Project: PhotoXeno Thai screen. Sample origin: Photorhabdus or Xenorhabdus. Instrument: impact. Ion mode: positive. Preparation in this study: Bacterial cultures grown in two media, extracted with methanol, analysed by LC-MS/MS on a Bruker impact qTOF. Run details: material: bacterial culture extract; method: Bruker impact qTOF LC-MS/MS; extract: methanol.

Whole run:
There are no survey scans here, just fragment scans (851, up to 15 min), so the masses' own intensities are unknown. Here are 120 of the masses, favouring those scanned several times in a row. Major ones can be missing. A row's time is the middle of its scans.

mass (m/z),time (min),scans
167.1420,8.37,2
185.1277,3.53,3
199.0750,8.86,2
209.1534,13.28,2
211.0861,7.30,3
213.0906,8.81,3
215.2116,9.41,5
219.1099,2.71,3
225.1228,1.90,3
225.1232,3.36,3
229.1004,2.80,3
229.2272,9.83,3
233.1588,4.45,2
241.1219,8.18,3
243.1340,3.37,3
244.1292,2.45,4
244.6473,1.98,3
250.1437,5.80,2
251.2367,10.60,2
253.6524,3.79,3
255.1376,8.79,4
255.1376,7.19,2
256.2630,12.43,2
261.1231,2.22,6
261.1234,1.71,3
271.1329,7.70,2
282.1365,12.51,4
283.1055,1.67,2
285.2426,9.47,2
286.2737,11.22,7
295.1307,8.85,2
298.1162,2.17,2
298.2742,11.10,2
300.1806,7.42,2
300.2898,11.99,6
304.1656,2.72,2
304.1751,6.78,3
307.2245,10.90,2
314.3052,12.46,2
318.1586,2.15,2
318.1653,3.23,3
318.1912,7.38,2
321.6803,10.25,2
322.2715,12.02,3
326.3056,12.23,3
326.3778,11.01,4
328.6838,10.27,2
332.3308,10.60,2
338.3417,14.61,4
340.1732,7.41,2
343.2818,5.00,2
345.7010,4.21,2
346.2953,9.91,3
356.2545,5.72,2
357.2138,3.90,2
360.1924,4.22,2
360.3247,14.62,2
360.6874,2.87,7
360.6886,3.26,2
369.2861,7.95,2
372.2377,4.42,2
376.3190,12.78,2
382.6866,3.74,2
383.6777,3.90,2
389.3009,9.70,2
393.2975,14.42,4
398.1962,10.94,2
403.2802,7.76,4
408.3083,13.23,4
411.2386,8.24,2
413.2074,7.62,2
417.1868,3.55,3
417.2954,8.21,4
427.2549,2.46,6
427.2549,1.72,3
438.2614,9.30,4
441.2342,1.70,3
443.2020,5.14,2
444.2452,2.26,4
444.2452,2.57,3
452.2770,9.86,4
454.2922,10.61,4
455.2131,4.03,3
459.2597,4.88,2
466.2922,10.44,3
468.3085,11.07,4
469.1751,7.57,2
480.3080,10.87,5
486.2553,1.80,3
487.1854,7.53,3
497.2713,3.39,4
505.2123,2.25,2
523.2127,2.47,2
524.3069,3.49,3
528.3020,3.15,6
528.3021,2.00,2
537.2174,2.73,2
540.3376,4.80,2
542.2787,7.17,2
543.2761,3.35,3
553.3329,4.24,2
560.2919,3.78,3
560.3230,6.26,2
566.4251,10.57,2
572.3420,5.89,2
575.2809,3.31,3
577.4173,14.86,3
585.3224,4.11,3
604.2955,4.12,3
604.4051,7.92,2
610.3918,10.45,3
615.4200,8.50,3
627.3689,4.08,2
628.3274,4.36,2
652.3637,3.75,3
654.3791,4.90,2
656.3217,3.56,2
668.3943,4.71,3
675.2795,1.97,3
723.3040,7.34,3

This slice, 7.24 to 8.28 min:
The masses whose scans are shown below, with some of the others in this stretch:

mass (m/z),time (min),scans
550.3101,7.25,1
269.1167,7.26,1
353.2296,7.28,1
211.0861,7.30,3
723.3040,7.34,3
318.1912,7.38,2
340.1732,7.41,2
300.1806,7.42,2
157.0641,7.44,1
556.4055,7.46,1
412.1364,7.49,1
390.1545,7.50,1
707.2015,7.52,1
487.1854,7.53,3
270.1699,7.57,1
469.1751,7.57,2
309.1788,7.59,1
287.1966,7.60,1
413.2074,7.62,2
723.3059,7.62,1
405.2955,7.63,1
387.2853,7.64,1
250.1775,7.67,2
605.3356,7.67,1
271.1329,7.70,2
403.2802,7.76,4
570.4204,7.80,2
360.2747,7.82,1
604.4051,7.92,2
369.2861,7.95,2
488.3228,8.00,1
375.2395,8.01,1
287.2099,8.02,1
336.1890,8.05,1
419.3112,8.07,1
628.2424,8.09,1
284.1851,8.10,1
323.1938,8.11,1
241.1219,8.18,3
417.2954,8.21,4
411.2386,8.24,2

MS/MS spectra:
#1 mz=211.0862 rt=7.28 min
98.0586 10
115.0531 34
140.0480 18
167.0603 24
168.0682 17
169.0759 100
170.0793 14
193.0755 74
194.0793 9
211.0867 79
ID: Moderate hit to 1-acetyl beta carboline, CC(=O)c1nccc2c1[nH]c1ccccc12; C13H10N2O as [M+H]+. The formula is firmer than the structure.
Fragment ions:
211.0867 = precursor
193.0755 = C13H9N2+ loss of H2O
169.0759 = C11H9N2+ loss of C2H2O
167.0603 = C11H7N2+ loss of C2H4O

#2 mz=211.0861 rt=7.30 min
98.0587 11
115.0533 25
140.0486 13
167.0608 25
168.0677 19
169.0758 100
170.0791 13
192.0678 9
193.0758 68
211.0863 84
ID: C13H10N2O, [M+H]+: 1-acetyl beta carboline or an isomer (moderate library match). CC(=O)c1nccc2c1[nH]c1ccccc12.
Fragment ions:
211.0863 = precursor
193.0758 = C13H9N2+ loss of H2O
169.0758 = C11H9N2+ loss of C2H2O
167.0608 = C11H7N2+ loss of C2H4O

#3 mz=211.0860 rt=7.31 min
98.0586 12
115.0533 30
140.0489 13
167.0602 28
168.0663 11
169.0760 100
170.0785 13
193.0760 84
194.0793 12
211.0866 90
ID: C13H10N2O, [M+H]+: 1-acetyl beta carboline or an isomer (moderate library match). CC(=O)c1nccc2c1[nH]c1ccccc12.
Fragment ions:
211.0866 = precursor
193.0760 = C13H9N2+ loss of H2O
169.0760 = C11H9N2+ loss of C2H2O
167.0602 = C11H7N2+ loss of C2H4O

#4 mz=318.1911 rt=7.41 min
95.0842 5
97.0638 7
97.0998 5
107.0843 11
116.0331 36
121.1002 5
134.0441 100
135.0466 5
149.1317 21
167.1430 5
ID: Ion C15H28NO6+, likely [M+H]+ of C15H27NO6; structure open. Estimated probability 0.89.
Fragment ions:
167.1430 = C11H19O+
149.1317 = C11H17+
134.0441 = C4H8NO4+
121.1002 = C9H13+
116.0331 = C4H6NO3+
107.0843 = C8H11+
97.0998 = C7H13+
97.0638 = C6H9O+
95.0842 = C7H11+
Possible structures for C15H27NO6 [M+H]+ (probability):
3-hydroxyundecanoyl aspartic acid, CCCCCCCCC(O)CC(=O)NC(CC(=O)O)C(=O)O (in silico): 0.19
none of these: 0.81

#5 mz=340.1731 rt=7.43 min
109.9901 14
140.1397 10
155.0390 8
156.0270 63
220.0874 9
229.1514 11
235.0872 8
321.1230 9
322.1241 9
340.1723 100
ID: Elutes with scan 4, and the two masses fit one molecule, C15H27NO6, as [M+H]+ there and [M+Na]+ here. The ion is then C15H27NNaO6+.

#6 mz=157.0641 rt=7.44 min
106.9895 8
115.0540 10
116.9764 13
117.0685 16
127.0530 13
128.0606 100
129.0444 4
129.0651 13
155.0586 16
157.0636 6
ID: Ion formula C11H9O+; adduct and structure open. Estimated probability 0.95.
Fragment ions:
127.0530 = C10H7+ loss of CH2O
115.0540 = C9H7+ loss of C2H2O

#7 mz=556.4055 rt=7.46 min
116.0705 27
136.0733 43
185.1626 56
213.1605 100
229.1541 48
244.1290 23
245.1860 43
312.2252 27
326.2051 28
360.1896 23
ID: Fragments with one fitting formula: 116.0705 C5H10NO2+. Candidate ion formulas, none certain: C33H54N3O4+ 0.11. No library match.

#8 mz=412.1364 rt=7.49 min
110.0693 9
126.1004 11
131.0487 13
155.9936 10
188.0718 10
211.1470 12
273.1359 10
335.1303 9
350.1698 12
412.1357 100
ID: Ion C20H23NNaO7+, likely [M+Na]+ of C20H23NO7; structure open. This scan alone may not settle the call. Estimated probability 0.85.
Fragment ions:
412.1357 = precursor
211.1470 = C16H19+
131.0487 = C9H7O+
Possible structures for C20H23NO7 [M+Na]+ (probability):
AI-77-F, CC(C)CC(NC(=O)C(O)C1C=CC(=O)O1)C1Cc2cccc(O)c2C(=O)O1: 0.48
none of these: 0.52

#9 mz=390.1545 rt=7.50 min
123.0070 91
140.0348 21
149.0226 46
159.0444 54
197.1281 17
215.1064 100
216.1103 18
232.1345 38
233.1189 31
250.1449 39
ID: Comes out with scan 8, and together they fit one molecule, C20H23NO7, as [M+Na]+ there and [M+H]+ here. That would make the ion C20H24NO7+.
Fragment ions:
215.1064 = C14H15O2+
159.0444 = C10H7O2+
149.0226 = C8H5O3+
140.0348 = C6H6NO3+
Possible structures for C20H23NO7 [M+H]+ (probability):
AI-77-F, CC(C)CC(NC(=O)C(O)C1C=CC(=O)O1)C1Cc2cccc(O)c2C(=O)O1: 0.24
CC(C)CC(NC(=O)C=C1C=CC(=O)O1)C(O)Cc1cccc(O)c1C(=O)O (in silico): 0.03
none of these: 0.73

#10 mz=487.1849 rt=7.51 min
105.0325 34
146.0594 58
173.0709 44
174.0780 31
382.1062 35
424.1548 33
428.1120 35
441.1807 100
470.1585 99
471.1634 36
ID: Ion C28H27N2O6+, likely [M+H]+ of C28H26N2O6; structure open. Estimated probability 0.75.
Fragment ions:
470.1585 = C28H24NO6+ loss of NH3
441.1807 = C27H25N2O4+ loss of CH2O2
428.1120 = C25H18NO6+ loss of C3H9N
424.1548 = C27H22NO4+ loss of CH5NO2
382.1062 = C24H16NO4+
173.0709 = C10H9N2O+
146.0594 = C9H8NO+
105.0325 = C7H5O+

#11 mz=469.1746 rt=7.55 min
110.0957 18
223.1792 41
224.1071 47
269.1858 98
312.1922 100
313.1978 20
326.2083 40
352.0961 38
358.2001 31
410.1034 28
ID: Tentative composition C28H25N2O5+. This ion alone may not settle the call. Much of the strong signal is not assigned to this ion.

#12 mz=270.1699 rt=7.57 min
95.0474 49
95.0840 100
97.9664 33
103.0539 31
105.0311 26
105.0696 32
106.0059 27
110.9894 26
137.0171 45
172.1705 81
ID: No formula scored well. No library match.

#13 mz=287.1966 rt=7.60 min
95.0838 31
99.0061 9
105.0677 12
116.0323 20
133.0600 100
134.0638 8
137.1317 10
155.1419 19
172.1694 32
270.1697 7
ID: Formula only (level 4): C14H26N2O4, [M+H]+.
Fragment ions:
270.1697 = C14H24NO4+ loss of NH3
172.1694 = C10H22NO+
155.1419 = C10H19O+
137.1317 = C10H17+
133.0600 = C4H9N2O3+
116.0323 = C4H6NO3+
105.0677 = C8H9+
99.0061 = C4H3O3+
95.0838 = C7H11+

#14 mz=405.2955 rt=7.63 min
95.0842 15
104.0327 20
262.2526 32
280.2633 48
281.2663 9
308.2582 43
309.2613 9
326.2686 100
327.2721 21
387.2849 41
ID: Ion C20H41N2O6+, likely [M+H]+ of C20H40N2O6; structure open. Estimated probability 0.77.
Fragment ions:
387.2849 = C20H39N2O5+ loss of H2O
326.2686 = C19H36NO3+ loss of CH5NO3
308.2582 = C19H34NO2+
280.2633 = C18H34NO+
262.2526 = C18H32N+
104.0327 = C3H6NO3+
95.0842 = C7H11+

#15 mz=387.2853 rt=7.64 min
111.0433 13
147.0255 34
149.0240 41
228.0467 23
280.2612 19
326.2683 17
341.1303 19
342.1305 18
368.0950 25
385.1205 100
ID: Tentative composition C20H39N2O5+. This ion alone may not settle the call. Much of the strong signal is not assigned to this ion.

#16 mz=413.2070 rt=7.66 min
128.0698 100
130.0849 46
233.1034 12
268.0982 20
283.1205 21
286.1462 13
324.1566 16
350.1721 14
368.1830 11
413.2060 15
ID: Neutral losses: CH3NO to 368.1830. Candidate ion formulas, none certain: C23H29N2O5+ 0.37; C20H33N2O5S+ 0.34. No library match.

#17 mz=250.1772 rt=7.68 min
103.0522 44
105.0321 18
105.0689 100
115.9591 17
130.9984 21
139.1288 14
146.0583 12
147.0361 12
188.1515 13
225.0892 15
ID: Tentative composition C15H24NO2+. Much of the strong signal is not assigned to this ion.

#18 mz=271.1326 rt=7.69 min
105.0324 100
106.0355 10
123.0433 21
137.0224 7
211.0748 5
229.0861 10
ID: Tentative composition C17H19O3+. Estimated probability 0.51.
Fragment ions:
229.0861 = C14H13O3+ loss of C3H6
211.0748 = C14H11O2+ loss of C3H8O
137.0224 = C7H5O3+
123.0433 = C7H7O2+
105.0324 = C7H5O+

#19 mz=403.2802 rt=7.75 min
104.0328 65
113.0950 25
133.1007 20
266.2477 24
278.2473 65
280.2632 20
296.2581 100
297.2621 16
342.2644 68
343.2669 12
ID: Fragments with one fitting formula: 104.0328 C3H6NO3+. Candidate ion formulas, none certain: C20H39N2O6+ 0.09. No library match.

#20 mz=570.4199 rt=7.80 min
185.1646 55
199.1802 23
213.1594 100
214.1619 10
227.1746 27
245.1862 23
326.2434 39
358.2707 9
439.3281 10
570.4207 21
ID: Ion C29H56N5O6+, likely [M+H]+ of C29H55N5O6; structure open. Estimated probability 1.00.
Fragment ions:
570.4207 = precursor
358.2707 = C18H36N3O4+
326.2434 = C17H32N3O3+
227.1746 = C12H23N2O2+
213.1594 = C11H21N2O2+
199.1802 = C11H23N2O+
185.1646 = C10H21N2O+

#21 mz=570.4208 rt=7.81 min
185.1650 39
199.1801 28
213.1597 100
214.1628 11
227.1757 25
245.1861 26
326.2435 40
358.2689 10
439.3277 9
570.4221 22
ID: Ion C29H56N5O6+, likely [M+H]+ of C29H55N5O6; structure open. Estimated probability 1.00.
Fragment ions:
570.4221 = precursor
358.2689 = C18H36N3O4+
326.2435 = C17H32N3O3+
199.1801 = C11H23N2O+
185.1650 = C10H21N2O+

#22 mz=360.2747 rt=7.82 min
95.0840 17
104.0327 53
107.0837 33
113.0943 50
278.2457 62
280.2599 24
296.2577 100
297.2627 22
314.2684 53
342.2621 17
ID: Tentative composition C19H38NO5+. This ion alone may not settle the call. Estimated probability 0.66.
Fragment ions:
342.2621 = C19H36NO4+ loss of H2O
314.2684 = C18H36NO3+ loss of CH2O2
296.2577 = C18H34NO2+ loss of CH2O2 + H2O
280.2599 = C18H34NO+ loss of CH4O4
278.2457 = C18H32NO+
113.0943 = C7H13O+
107.0837 = C8H11+
104.0327 = C3H6NO3+
95.0840 = C7H11+

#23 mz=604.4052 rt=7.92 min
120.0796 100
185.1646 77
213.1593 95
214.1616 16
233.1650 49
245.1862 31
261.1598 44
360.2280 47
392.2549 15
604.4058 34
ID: Ion C32H54N5O6+, likely [M+H]+ of C32H53N5O6; structure open. Estimated probability 1.00.
Fragment ions:
604.4058 = precursor
392.2549 = C21H34N3O4+
360.2280 = C20H30N3O3+
233.1650 = C14H21N2O+
213.1593 = C11H21N2O2+
185.1646 = C10H21N2O+

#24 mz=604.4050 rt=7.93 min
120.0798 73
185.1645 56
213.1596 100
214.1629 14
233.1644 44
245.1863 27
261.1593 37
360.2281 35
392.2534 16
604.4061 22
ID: Ion C32H54N5O6+, likely [M+H]+ of C32H53N5O6; structure open. Estimated probability 1.00.
Fragment ions:
604.4061 = precursor
392.2534 = C21H34N3O4+
360.2281 = C20H30N3O3+
233.1644 = C14H21N2O+
213.1596 = C11H21N2O2+
185.1645 = C10H21N2O+

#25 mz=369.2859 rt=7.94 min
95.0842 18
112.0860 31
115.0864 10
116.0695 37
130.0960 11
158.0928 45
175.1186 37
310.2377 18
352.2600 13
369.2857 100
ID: Ion C19H37N4O3+, likely [M+H]+ of C19H36N4O3; structure open. Estimated probability 0.97. Likely class: Carboxylic acids and derivatives.
Fragment ions:
369.2857 = precursor
352.2600 = C19H34N3O3+ loss of NH3
310.2377 = C18H32NO3+ loss of CH5N3
175.1186 = C6H15N4O2+
130.0960 = C5H12N3O+
116.0695 = C5H10NO2+
115.0864 = C5H11N2O+
112.0860 = C5H10N3+
95.0842 = C7H11+

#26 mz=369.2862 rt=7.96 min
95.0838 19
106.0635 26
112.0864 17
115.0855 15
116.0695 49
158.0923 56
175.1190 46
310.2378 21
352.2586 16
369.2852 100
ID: Ion C19H37N4O3+, likely [M+H]+ of C19H36N4O3; structure open. Estimated probability 0.96. Likely class: Carboxylic acids and derivatives.
Fragment ions:
369.2852 = precursor
352.2586 = C19H34N3O3+ loss of NH3
310.2378 = C18H32NO3+ loss of CH5N3
158.0923 = C6H12N3O2+
116.0695 = C5H10NO2+
115.0855 = C5H11N2O+
112.0864 = C5H10N3+
106.0635 = C7H8N+
95.0838 = C7H11+

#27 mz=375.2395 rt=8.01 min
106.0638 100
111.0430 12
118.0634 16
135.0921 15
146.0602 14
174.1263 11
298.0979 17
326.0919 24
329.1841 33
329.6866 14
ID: No formula scored well. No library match.

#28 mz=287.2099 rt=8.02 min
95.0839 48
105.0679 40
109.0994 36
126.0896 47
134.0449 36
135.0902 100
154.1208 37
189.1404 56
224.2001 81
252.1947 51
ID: No formula scored well. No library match.

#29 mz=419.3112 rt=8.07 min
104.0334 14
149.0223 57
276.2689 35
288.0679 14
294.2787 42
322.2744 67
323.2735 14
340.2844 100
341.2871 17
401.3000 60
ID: Neutral losses: H2O to 401.3000. Candidate ion formulas, none certain: C21H43N2O6+ 0.29. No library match.

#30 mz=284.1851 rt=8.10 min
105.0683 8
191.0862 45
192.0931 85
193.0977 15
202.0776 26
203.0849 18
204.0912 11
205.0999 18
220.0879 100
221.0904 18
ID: No formula scored well. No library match.

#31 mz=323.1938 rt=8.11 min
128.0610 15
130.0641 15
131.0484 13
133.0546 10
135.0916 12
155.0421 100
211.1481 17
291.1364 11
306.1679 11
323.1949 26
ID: Neutral losses: NH3 to 306.1679. Candidate ion formulas, none certain: C17H27N2O4+ 0.78. Under C17H27N2O4+: fragments: 306.1679 C17H24NO4+, 211.1481 C16H19+, 155.0421 C6H7N2O3+, 135.0916 C8H11N2+, 131.0484 C9H7O+, 130.0641 C9H8N+. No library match.

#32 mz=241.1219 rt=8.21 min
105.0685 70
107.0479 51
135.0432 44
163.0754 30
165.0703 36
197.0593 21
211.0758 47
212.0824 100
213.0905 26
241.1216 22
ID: Tentative composition C16H17O2+. May be an in-source fragment. Estimated probability 0.67.
Fragment ions:
241.1216 = precursor
213.0905 = C14H13O2+ loss of C2H4
211.0758 = C14H11O2+ loss of C2H6
197.0593 = C13H9O2+ loss of C3H8
165.0703 = C13H9+ loss of C3H8O2
163.0754 = C10H11O2+ loss of C6H6
135.0432 = C8H7O2+
107.0479 = C7H7O+
105.0685 = C8H9+

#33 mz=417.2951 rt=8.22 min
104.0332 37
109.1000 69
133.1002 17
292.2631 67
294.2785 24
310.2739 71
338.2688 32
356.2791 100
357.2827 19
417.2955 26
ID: Ion C21H41N2O6+, likely [M+H]+ of C21H40N2O6; structure open. Estimated probability 0.77.
Fragment ions:
417.2955 = precursor
356.2791 = C20H38NO4+ loss of CH3NO2
338.2688 = C20H36NO3+ loss of CH5NO3
310.2739 = C19H36NO2+
294.2785 = C19H36NO+
292.2631 = C19H34NO+
133.1002 = C10H13+
109.1000 = C8H13+
104.0332 = C3H6NO3+

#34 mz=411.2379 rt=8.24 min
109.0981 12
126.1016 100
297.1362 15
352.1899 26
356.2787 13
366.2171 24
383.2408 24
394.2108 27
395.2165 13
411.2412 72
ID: Neutral losses: NH3 to 394.2108, CO to 383.2408, CH3NO to 366.2171. Candidate ion formulas, none certain: C20H35N4O3S+ 0.30. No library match.

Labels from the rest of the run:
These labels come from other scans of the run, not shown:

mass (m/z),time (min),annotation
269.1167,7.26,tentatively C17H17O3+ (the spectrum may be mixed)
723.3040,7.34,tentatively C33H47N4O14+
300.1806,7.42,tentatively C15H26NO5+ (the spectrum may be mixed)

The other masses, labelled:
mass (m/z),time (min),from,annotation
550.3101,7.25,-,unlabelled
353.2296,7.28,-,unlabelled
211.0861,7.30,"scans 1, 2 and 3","tentatively 1-acetyl beta carboline or an isomer, C13H10N2O [M+H]+"
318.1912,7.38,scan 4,probably C15H27NO6 [M+H]+
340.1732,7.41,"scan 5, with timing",probably [M+Na]+ of the molecule that gives 318.1912 (C15H27NO6)
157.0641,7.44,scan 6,C11H9O+
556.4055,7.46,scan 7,unlabelled
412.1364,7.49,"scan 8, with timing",probably [M+Na]+ of the molecule that gives 390.1545 (C20H23NO7)
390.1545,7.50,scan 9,probably C20H23NO7 [M+H]+
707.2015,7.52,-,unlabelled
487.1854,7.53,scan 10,probably C28H26N2O6 [M+H]+
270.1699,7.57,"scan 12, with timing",probably [M+H-NH3]+ of the molecule that gives 287.1966 (C14H26N2O4)
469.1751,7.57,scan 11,tentatively C28H25N2O5+ (the spectrum may be mixed)
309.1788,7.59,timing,probably [M+Na]+ of the molecule that gives 287.1966 (C14H26N2O4)
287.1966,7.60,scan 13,probably C14H26N2O4 [M+H]+
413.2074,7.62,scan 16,unlabelled
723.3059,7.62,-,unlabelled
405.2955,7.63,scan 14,probably C20H40N2O6 [M+H]+
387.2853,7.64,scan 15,tentatively C20H39N2O5+ (the spectrum may be mixed)
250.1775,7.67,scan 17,tentatively C15H24NO2+ (the spectrum may be mixed)
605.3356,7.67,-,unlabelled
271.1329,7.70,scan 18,tentatively C17H19O3+
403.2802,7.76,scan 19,unlabelled
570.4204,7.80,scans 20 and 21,probably C29H55N5O6 [M+H]+
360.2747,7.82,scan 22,tentatively C19H38NO5+
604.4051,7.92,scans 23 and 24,probably C32H53N5O6 [M+H]+
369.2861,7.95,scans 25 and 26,probably C19H36N4O3 [M+H]+
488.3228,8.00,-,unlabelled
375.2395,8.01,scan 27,unlabelled
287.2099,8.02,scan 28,unlabelled
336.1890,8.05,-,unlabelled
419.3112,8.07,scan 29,unlabelled
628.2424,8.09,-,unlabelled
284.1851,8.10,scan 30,unlabelled
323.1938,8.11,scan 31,unlabelled
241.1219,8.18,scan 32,tentatively C16H17O2+
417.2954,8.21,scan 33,probably C21H40N2O6 [M+H]+
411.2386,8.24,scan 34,unlabelled

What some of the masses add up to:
- At 7.38 min, 2 masses probably come from one molecule, C15H27NO6: 318.1912 [M+H]+ and 340.1732 [M+Na]+.
- At 7.50 min, 2 masses probably come from one molecule, C20H23NO7: 390.1545 [M+H]+ and 412.1364 [M+Na]+.
- At 7.60 min, 3 masses probably come from one molecule, C14H26N2O4: 287.1966 [M+H]+, 309.1788 [M+Na]+ and 270.1699 [M+H-NH3]+.